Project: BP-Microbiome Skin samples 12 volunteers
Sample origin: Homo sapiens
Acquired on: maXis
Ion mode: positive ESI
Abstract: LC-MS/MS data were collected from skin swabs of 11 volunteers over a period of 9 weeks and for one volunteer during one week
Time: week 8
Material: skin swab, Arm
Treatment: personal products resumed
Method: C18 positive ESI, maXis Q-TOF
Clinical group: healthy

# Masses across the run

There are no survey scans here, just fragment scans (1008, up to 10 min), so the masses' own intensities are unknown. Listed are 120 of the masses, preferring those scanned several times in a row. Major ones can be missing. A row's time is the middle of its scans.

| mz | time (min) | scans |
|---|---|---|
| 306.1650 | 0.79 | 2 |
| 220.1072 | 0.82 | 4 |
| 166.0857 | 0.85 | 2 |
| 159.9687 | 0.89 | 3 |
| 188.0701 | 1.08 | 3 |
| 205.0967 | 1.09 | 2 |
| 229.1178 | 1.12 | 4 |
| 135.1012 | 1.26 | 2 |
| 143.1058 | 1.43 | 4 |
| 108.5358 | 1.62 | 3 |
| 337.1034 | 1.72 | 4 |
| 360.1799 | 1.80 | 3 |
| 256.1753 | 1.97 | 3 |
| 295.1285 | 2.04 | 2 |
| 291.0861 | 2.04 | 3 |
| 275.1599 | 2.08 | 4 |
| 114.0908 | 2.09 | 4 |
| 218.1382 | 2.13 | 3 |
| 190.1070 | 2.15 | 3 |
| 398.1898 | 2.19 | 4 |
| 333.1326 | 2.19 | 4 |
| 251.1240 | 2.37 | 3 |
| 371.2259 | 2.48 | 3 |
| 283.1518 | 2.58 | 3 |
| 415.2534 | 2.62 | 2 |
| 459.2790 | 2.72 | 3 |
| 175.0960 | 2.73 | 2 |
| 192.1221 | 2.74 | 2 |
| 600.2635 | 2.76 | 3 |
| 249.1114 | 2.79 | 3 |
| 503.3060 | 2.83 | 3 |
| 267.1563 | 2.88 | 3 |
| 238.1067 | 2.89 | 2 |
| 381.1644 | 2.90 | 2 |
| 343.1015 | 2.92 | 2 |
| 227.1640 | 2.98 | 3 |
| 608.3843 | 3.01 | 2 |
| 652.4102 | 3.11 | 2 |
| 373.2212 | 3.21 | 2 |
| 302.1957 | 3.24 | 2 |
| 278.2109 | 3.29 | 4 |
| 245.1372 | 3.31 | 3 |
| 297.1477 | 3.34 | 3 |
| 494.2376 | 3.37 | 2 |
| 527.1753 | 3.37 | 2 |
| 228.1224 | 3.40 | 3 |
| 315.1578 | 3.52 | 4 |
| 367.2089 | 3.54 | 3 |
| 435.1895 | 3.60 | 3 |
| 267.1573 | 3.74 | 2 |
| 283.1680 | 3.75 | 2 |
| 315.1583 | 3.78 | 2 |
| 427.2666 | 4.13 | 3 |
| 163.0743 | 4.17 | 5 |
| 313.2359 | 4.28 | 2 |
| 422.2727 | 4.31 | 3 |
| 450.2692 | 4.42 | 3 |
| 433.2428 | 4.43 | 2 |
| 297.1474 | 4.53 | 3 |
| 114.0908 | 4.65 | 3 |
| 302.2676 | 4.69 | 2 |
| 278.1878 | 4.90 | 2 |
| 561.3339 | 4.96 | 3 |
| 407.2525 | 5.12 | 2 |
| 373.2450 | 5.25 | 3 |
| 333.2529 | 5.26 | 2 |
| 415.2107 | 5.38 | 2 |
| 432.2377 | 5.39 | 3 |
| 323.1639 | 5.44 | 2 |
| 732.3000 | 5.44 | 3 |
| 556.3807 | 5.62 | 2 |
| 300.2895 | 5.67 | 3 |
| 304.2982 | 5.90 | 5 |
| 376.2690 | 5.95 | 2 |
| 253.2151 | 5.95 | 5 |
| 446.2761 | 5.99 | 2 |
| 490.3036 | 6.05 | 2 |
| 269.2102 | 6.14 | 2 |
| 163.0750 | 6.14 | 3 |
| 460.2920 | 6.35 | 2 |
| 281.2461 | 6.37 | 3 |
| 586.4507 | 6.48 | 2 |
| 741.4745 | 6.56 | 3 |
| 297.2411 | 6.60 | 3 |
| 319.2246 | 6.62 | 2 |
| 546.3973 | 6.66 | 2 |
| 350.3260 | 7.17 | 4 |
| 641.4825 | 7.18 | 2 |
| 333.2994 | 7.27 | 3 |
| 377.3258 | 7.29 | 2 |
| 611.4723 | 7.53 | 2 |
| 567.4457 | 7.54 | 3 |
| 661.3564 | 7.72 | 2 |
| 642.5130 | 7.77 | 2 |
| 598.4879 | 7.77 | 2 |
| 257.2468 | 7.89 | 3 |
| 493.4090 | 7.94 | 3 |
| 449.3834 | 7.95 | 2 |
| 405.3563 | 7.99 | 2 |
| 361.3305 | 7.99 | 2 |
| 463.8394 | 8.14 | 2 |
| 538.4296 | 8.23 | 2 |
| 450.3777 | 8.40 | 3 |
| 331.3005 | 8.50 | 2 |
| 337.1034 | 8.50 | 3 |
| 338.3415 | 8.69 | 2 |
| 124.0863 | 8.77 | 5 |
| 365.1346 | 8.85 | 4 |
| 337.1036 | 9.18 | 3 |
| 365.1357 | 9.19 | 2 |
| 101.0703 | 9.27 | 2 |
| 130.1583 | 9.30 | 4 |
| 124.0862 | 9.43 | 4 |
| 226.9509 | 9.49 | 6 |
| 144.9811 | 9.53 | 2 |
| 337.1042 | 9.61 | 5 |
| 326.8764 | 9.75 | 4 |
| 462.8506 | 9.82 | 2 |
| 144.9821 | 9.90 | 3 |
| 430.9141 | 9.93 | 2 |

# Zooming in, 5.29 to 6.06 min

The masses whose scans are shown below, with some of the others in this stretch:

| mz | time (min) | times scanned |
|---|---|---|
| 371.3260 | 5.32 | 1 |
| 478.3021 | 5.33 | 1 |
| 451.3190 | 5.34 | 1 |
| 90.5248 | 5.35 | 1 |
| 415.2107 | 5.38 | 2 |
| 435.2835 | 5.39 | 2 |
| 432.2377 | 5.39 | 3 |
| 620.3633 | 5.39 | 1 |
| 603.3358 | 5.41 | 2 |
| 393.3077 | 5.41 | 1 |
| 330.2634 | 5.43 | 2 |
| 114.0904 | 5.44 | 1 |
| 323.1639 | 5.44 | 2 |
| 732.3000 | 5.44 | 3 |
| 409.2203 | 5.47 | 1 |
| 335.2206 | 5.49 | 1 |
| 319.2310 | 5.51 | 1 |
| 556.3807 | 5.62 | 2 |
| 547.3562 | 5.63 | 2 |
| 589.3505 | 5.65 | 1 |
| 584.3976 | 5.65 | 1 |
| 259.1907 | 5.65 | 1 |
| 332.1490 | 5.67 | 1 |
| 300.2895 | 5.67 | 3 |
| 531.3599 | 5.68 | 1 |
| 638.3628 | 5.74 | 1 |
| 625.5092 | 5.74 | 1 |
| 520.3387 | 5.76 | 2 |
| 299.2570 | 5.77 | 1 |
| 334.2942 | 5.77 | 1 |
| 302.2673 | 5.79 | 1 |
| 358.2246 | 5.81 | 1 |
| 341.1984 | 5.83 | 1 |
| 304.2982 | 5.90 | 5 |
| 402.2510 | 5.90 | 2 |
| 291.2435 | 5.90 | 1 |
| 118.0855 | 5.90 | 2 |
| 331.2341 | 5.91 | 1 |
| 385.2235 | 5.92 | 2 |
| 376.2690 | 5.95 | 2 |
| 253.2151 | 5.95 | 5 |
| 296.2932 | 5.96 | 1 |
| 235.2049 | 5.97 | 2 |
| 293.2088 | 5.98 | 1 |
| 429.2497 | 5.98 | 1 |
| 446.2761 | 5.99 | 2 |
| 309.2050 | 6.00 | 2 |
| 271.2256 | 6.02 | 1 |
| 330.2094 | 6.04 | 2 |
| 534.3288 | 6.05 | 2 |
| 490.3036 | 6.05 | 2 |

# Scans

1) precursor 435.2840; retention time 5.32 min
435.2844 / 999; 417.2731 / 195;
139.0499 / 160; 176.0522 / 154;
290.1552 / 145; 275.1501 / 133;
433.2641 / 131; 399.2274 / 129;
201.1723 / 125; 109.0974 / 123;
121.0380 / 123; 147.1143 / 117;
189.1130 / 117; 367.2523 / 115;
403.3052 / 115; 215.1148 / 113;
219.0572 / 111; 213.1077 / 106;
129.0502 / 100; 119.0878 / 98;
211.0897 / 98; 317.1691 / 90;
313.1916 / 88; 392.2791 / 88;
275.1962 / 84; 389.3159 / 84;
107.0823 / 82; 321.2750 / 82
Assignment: Ion formula probably C24H39N2O5+. This scan alone may not settle the call.

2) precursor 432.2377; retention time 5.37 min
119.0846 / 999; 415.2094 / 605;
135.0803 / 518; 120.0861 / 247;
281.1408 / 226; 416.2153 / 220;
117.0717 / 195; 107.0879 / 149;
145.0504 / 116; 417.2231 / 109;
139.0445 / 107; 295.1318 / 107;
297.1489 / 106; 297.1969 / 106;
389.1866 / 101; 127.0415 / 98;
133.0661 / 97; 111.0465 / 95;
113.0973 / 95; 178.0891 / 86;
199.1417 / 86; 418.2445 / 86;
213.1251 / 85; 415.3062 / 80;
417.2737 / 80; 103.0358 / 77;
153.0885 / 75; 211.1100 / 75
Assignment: Ion formula probably C24H34NO6+.
Peak formulas, by exact mass: 113.0973 C7H13O+ | 119.0846 C9H11+ | 133.0661 C9H9O+ | 135.0803 C9H11O+ | 145.0504 C6H9O4+ | 211.1100 C15H15O+ | 297.1489 C19H21O3+ (C5H13NO3 lost) | 415.2094 C24H31O6+ (NH3 lost)

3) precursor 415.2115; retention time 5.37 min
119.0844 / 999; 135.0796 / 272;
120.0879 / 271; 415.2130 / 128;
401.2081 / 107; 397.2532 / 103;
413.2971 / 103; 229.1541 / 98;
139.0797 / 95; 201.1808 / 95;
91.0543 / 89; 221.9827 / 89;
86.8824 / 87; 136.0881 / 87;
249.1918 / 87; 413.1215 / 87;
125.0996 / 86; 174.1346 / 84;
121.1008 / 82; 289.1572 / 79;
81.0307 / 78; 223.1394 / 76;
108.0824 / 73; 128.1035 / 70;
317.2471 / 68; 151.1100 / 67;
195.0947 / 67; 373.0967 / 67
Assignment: Ion formula probably C24H31O6+.
Peak formulas, by exact mass: 91.0543 C7H7+ | 119.0844 C9H11+ | 121.1008 C9H13+ | 135.0796 C9H11O+ | 289.1572 C21H21O+ | 415.2130 precursor

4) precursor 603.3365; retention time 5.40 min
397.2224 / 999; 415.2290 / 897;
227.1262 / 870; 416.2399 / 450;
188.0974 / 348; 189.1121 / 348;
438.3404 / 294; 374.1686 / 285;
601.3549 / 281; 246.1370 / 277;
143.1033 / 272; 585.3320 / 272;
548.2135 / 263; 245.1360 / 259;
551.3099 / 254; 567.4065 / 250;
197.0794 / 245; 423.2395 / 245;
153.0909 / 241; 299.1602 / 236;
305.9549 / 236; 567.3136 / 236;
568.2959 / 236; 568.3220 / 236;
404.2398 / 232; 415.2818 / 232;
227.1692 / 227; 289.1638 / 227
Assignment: Ion formula probably C30H51O12+.

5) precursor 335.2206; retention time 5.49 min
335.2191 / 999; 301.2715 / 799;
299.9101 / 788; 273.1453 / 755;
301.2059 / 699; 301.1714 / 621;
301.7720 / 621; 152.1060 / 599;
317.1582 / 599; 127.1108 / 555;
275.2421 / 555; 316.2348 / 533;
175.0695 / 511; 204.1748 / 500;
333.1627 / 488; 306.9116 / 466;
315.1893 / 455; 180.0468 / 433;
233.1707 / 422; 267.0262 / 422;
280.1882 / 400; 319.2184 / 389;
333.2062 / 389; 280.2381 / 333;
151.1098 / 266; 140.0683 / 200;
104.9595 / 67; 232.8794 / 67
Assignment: Ion formula probably C18H32NaO4+. This ion alone may not settle the call. Much of the strong signal is not assigned to this ion.

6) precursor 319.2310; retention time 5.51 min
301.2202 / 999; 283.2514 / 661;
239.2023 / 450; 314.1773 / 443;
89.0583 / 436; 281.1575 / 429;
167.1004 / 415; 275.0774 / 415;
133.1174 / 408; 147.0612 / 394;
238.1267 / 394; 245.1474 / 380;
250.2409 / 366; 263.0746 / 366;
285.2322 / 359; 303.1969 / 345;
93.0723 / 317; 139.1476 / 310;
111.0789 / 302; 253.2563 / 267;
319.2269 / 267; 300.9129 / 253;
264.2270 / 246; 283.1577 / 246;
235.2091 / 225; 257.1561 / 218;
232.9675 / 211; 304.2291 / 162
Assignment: Losses from the precursor: H2O to 301.2202. Low-mass fragments fit 139.1476 C10H19+, 89.0583 C4H9O2+.

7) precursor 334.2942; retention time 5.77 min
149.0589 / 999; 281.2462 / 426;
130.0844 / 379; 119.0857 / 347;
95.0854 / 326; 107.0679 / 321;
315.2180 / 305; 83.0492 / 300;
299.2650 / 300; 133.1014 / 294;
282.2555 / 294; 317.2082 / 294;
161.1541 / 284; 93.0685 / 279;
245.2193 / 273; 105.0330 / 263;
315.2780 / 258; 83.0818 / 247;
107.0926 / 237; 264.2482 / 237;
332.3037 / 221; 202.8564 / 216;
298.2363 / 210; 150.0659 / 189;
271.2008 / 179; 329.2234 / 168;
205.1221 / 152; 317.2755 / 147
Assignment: Ion formula probably C18H40NO4+. This scan alone may not settle the call.

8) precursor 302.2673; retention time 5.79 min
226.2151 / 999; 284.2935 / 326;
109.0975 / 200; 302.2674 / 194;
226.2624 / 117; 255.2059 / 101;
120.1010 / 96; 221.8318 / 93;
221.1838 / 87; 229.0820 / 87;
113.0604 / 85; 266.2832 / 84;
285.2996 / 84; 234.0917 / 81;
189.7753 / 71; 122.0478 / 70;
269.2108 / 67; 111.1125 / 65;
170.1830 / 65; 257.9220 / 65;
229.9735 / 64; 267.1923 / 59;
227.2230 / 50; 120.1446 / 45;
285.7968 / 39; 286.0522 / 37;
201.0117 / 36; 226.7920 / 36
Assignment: Ion formula probably C17H36NO3+. This scan alone may not settle the call.
Peak formulas, by exact mass: 113.0604 C6H9O2+ | 120.1010 C5H14NO2+ (C12H22O lost) | 226.2151 C14H28NO+ (C3H8O2 lost) | 302.2674 precursor

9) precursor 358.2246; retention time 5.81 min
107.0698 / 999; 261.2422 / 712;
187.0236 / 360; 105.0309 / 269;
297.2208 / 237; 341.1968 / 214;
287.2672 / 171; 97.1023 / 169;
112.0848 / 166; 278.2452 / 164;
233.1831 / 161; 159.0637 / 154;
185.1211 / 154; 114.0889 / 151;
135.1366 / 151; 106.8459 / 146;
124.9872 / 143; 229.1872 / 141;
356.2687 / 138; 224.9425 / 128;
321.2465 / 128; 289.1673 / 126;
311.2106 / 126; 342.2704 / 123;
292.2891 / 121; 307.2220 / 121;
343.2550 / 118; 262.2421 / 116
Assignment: Ion formula C15H36NO6S+; adduct and structure open. This scan alone may not settle the call.

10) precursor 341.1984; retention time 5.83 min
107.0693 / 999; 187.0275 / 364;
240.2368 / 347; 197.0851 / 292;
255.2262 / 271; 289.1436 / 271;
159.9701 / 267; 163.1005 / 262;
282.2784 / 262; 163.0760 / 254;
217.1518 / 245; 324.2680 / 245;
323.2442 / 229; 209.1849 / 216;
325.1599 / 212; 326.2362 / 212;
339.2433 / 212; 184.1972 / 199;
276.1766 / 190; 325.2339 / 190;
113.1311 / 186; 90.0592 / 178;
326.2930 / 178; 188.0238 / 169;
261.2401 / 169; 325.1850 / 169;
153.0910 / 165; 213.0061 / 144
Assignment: Ion formula C15H33O6S+; adduct and structure open. This scan alone may not settle the call. Much of the strong signal is not assigned to this ion.

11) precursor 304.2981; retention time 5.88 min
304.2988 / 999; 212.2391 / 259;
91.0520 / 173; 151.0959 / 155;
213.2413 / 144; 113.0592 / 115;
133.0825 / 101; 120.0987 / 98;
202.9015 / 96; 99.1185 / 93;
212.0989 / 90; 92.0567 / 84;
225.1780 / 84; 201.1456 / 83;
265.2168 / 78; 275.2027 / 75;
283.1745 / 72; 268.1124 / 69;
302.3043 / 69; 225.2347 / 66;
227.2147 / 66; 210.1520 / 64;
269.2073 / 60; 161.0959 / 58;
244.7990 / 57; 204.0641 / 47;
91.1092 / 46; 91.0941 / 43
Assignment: Ion formula C21H38N+; adduct and structure open. This scan alone may not settle the call.

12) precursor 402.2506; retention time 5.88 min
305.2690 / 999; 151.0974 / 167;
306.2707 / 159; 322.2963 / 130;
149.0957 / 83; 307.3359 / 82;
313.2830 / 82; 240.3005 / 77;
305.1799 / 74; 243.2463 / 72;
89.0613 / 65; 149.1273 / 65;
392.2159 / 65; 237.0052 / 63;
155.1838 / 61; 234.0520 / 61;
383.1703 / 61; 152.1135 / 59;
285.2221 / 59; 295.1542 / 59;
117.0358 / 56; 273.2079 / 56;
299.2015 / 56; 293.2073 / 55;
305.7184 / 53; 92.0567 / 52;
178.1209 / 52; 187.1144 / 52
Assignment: Ion C17H40NO7S+, likely [M+NH4]+ of C17H36O7S; structure open. This scan alone may not settle the call.
Peak formulas, by exact mass: 117.0358 C5H9OS+ | 149.0957 C10H13O+ | 151.0974 C6H15O4+ | 178.1209 C11H16NO+ | 187.1144 C10H19OS+ | 273.2079 C15H29O4+ | 305.1799 C15H29O4S+ | 305.2690 C17H37O4+ (H3NO3S lost)
Candidates for C17H36O7S [M+NH4]+, with the chance of each: 2-[2-(2-undecoxyethoxy)ethoxy]ethyl hydrogen sulfate, CCCCCCCCCCCOCCOCCOCCOS(=O)(=O)O: 34% | something else: 66%

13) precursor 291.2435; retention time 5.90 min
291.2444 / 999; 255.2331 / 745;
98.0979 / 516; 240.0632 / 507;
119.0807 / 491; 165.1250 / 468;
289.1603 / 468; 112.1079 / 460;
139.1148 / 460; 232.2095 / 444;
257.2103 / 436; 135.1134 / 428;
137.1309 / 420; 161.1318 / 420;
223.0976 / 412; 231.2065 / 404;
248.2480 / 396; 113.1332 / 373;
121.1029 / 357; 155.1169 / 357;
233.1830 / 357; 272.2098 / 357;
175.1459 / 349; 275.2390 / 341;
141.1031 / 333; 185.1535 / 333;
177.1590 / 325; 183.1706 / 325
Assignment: Low-mass fragments fit 141.1031 C7H13N2O+, 113.1332 C8H17+.

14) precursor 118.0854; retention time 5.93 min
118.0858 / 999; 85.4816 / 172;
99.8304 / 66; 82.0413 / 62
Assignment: Ion formula probably C5H12NO2+. This scan alone may not settle the call.

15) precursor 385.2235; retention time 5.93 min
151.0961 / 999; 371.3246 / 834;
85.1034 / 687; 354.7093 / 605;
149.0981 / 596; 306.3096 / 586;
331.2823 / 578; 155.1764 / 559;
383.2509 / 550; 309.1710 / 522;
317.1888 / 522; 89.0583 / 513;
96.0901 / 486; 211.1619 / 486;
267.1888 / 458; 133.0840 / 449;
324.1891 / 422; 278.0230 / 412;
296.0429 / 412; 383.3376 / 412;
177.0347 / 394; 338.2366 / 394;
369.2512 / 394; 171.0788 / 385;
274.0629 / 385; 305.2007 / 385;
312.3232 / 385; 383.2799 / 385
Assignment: Ion formula probably C17H37O7S+. This scan alone may not settle the call. Much of the strong signal is not assigned to this ion.

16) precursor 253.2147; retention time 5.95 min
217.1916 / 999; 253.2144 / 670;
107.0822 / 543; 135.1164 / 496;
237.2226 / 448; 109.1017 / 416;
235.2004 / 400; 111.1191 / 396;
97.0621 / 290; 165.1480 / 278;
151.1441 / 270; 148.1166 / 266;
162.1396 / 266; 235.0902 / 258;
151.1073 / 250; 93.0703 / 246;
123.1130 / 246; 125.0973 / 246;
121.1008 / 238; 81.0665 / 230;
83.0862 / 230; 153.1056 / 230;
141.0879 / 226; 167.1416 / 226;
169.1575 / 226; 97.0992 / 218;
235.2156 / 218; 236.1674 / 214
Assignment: Ion formula C16H29O2+; adduct and structure open. This scan alone may not settle the call. Much of the strong signal is not assigned to this ion.

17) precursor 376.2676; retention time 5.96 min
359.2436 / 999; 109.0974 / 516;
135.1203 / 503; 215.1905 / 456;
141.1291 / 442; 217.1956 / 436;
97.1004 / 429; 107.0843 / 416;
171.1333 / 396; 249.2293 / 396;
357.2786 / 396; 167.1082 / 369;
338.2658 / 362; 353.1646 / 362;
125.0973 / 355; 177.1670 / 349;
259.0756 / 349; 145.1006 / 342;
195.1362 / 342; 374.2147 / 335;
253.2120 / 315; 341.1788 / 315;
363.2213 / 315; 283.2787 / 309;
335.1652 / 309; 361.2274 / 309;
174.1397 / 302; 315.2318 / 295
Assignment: Low-mass fragments fit 125.0973 C8H13O+, 97.1004 C7H13+.

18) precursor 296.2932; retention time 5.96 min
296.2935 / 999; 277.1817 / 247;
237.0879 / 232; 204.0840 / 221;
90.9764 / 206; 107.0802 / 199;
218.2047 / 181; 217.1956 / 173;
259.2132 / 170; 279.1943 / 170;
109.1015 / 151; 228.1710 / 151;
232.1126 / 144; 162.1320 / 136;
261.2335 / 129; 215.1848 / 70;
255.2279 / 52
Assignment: Ion formula probably C19H38NO+. This scan alone may not settle the call. Much of the strong signal is not assigned to this ion.

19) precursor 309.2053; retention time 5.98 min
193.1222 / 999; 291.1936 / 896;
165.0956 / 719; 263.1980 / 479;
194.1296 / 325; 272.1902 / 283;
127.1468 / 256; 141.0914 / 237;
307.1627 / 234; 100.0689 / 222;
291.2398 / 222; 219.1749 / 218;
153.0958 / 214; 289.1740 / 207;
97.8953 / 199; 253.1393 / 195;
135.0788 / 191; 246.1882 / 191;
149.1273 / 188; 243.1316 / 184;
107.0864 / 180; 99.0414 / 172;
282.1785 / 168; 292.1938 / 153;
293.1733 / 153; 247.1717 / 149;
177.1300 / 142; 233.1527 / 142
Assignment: Ion formula probably C18H29O4+.

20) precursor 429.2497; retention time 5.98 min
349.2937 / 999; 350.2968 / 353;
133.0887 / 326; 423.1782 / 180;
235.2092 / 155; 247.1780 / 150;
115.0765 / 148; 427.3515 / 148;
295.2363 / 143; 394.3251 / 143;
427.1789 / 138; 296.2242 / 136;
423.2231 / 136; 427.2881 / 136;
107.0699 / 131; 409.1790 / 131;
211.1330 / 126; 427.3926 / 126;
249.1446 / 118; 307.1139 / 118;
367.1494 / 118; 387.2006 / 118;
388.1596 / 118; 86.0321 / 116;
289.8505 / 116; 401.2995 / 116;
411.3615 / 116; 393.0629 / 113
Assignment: Ion formula probably C19H41O8S+. This scan alone may not settle the call. Much of the strong signal is not assigned to this ion.

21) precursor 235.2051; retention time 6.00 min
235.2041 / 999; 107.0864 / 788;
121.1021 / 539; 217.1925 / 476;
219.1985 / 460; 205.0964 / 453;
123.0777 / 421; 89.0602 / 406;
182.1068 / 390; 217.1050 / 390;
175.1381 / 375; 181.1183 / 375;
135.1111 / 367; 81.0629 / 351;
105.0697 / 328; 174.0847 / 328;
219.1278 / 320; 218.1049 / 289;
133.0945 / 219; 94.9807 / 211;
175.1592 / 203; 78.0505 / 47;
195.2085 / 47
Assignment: Ion formula probably C16H27O+. This scan alone may not settle the call. Much of the strong signal is not assigned to this ion.

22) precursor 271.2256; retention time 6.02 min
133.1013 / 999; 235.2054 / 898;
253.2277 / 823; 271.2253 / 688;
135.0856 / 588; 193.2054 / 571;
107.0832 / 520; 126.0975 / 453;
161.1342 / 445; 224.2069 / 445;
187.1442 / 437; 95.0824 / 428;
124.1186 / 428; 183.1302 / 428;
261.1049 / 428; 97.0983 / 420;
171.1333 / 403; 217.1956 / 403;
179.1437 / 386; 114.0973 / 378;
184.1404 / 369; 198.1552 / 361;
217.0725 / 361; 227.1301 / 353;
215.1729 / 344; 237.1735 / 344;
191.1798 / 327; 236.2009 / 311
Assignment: Ion formula probably C16H31O3+. This scan alone may not settle the call. Much of the strong signal is not assigned to this ion.

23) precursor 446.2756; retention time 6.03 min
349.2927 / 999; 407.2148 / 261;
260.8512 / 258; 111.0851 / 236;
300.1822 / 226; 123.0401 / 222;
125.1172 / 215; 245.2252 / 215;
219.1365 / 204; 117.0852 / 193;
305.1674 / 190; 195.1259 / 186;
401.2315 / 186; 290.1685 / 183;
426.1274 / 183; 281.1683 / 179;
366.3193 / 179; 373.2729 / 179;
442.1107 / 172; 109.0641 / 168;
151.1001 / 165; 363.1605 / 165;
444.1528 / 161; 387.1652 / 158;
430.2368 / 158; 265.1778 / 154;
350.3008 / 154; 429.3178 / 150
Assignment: Ion formula probably C19H44NO8S+. This scan alone may not settle the call. Much of the strong signal is not assigned to this ion.

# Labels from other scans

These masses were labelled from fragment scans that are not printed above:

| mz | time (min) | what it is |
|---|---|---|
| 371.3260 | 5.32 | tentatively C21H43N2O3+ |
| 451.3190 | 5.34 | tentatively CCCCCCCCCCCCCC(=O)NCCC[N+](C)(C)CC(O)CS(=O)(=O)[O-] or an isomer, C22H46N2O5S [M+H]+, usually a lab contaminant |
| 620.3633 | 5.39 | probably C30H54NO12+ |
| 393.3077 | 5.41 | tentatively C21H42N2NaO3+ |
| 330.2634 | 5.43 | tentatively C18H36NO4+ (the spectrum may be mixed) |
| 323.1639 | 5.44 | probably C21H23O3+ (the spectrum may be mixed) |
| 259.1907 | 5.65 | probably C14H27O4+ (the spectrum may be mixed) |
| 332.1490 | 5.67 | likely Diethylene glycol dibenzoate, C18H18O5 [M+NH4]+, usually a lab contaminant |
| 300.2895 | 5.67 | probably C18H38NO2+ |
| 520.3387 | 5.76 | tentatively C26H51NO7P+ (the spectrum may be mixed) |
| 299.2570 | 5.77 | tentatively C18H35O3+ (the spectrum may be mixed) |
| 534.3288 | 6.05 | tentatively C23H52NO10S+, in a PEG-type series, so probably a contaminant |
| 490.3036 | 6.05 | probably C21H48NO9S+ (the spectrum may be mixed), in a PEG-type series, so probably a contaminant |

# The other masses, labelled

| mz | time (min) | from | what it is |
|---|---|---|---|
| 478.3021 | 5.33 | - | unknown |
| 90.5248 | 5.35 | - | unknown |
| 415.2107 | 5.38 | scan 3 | tentatively C24H31O6+ |
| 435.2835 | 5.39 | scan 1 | tentatively C24H39N2O5+ |
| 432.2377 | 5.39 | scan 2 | tentatively C24H34NO6+ |
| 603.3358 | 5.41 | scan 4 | tentatively C30H51O12+ |
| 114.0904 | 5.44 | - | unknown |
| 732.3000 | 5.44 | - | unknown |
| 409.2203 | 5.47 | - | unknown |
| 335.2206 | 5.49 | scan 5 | tentatively C18H32NaO4+ (the spectrum may be mixed) |
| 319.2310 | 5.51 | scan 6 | unknown |
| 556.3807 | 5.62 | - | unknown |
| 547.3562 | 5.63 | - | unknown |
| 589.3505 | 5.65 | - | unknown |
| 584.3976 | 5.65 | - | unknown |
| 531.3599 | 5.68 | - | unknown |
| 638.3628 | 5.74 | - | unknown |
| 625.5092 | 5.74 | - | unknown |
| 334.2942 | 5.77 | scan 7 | tentatively C18H40NO4+ |
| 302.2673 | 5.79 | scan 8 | tentatively C17H36NO3+ |
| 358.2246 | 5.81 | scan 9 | probably C15H36NO6S+, in a PEG-type series, so probably a contaminant |
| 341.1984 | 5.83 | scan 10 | probably C15H33O6S+ (the spectrum may be mixed) |
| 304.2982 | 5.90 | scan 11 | probably C21H38N+ |
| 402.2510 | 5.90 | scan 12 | probably C17H36O7S [M+NH4]+, in a PEG-type series, so probably a contaminant |
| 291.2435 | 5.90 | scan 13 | unknown |
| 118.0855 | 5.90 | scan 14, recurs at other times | tentatively C5H12NO2+ (perhaps background, or a peak's tail) |
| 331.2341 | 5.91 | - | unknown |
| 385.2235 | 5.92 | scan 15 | tentatively C17H37O7S+ (the spectrum may be mixed) |
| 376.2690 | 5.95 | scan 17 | unknown |
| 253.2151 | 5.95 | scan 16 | probably C16H29O2+ (the spectrum may be mixed) |
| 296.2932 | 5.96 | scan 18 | tentatively C19H38NO+ (the spectrum may be mixed) |
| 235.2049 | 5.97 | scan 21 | tentatively C16H27O+ (the spectrum may be mixed) |
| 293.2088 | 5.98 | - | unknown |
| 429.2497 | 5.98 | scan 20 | tentatively C19H41O8S+ (the spectrum may be mixed) |
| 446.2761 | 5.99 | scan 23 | tentatively C19H44NO8S+ (the spectrum may be mixed), in a PEG-type series, so probably a contaminant |
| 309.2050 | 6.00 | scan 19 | tentatively C18H29O4+ |
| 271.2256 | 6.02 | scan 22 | tentatively C16H31O3+ (the spectrum may be mixed) |
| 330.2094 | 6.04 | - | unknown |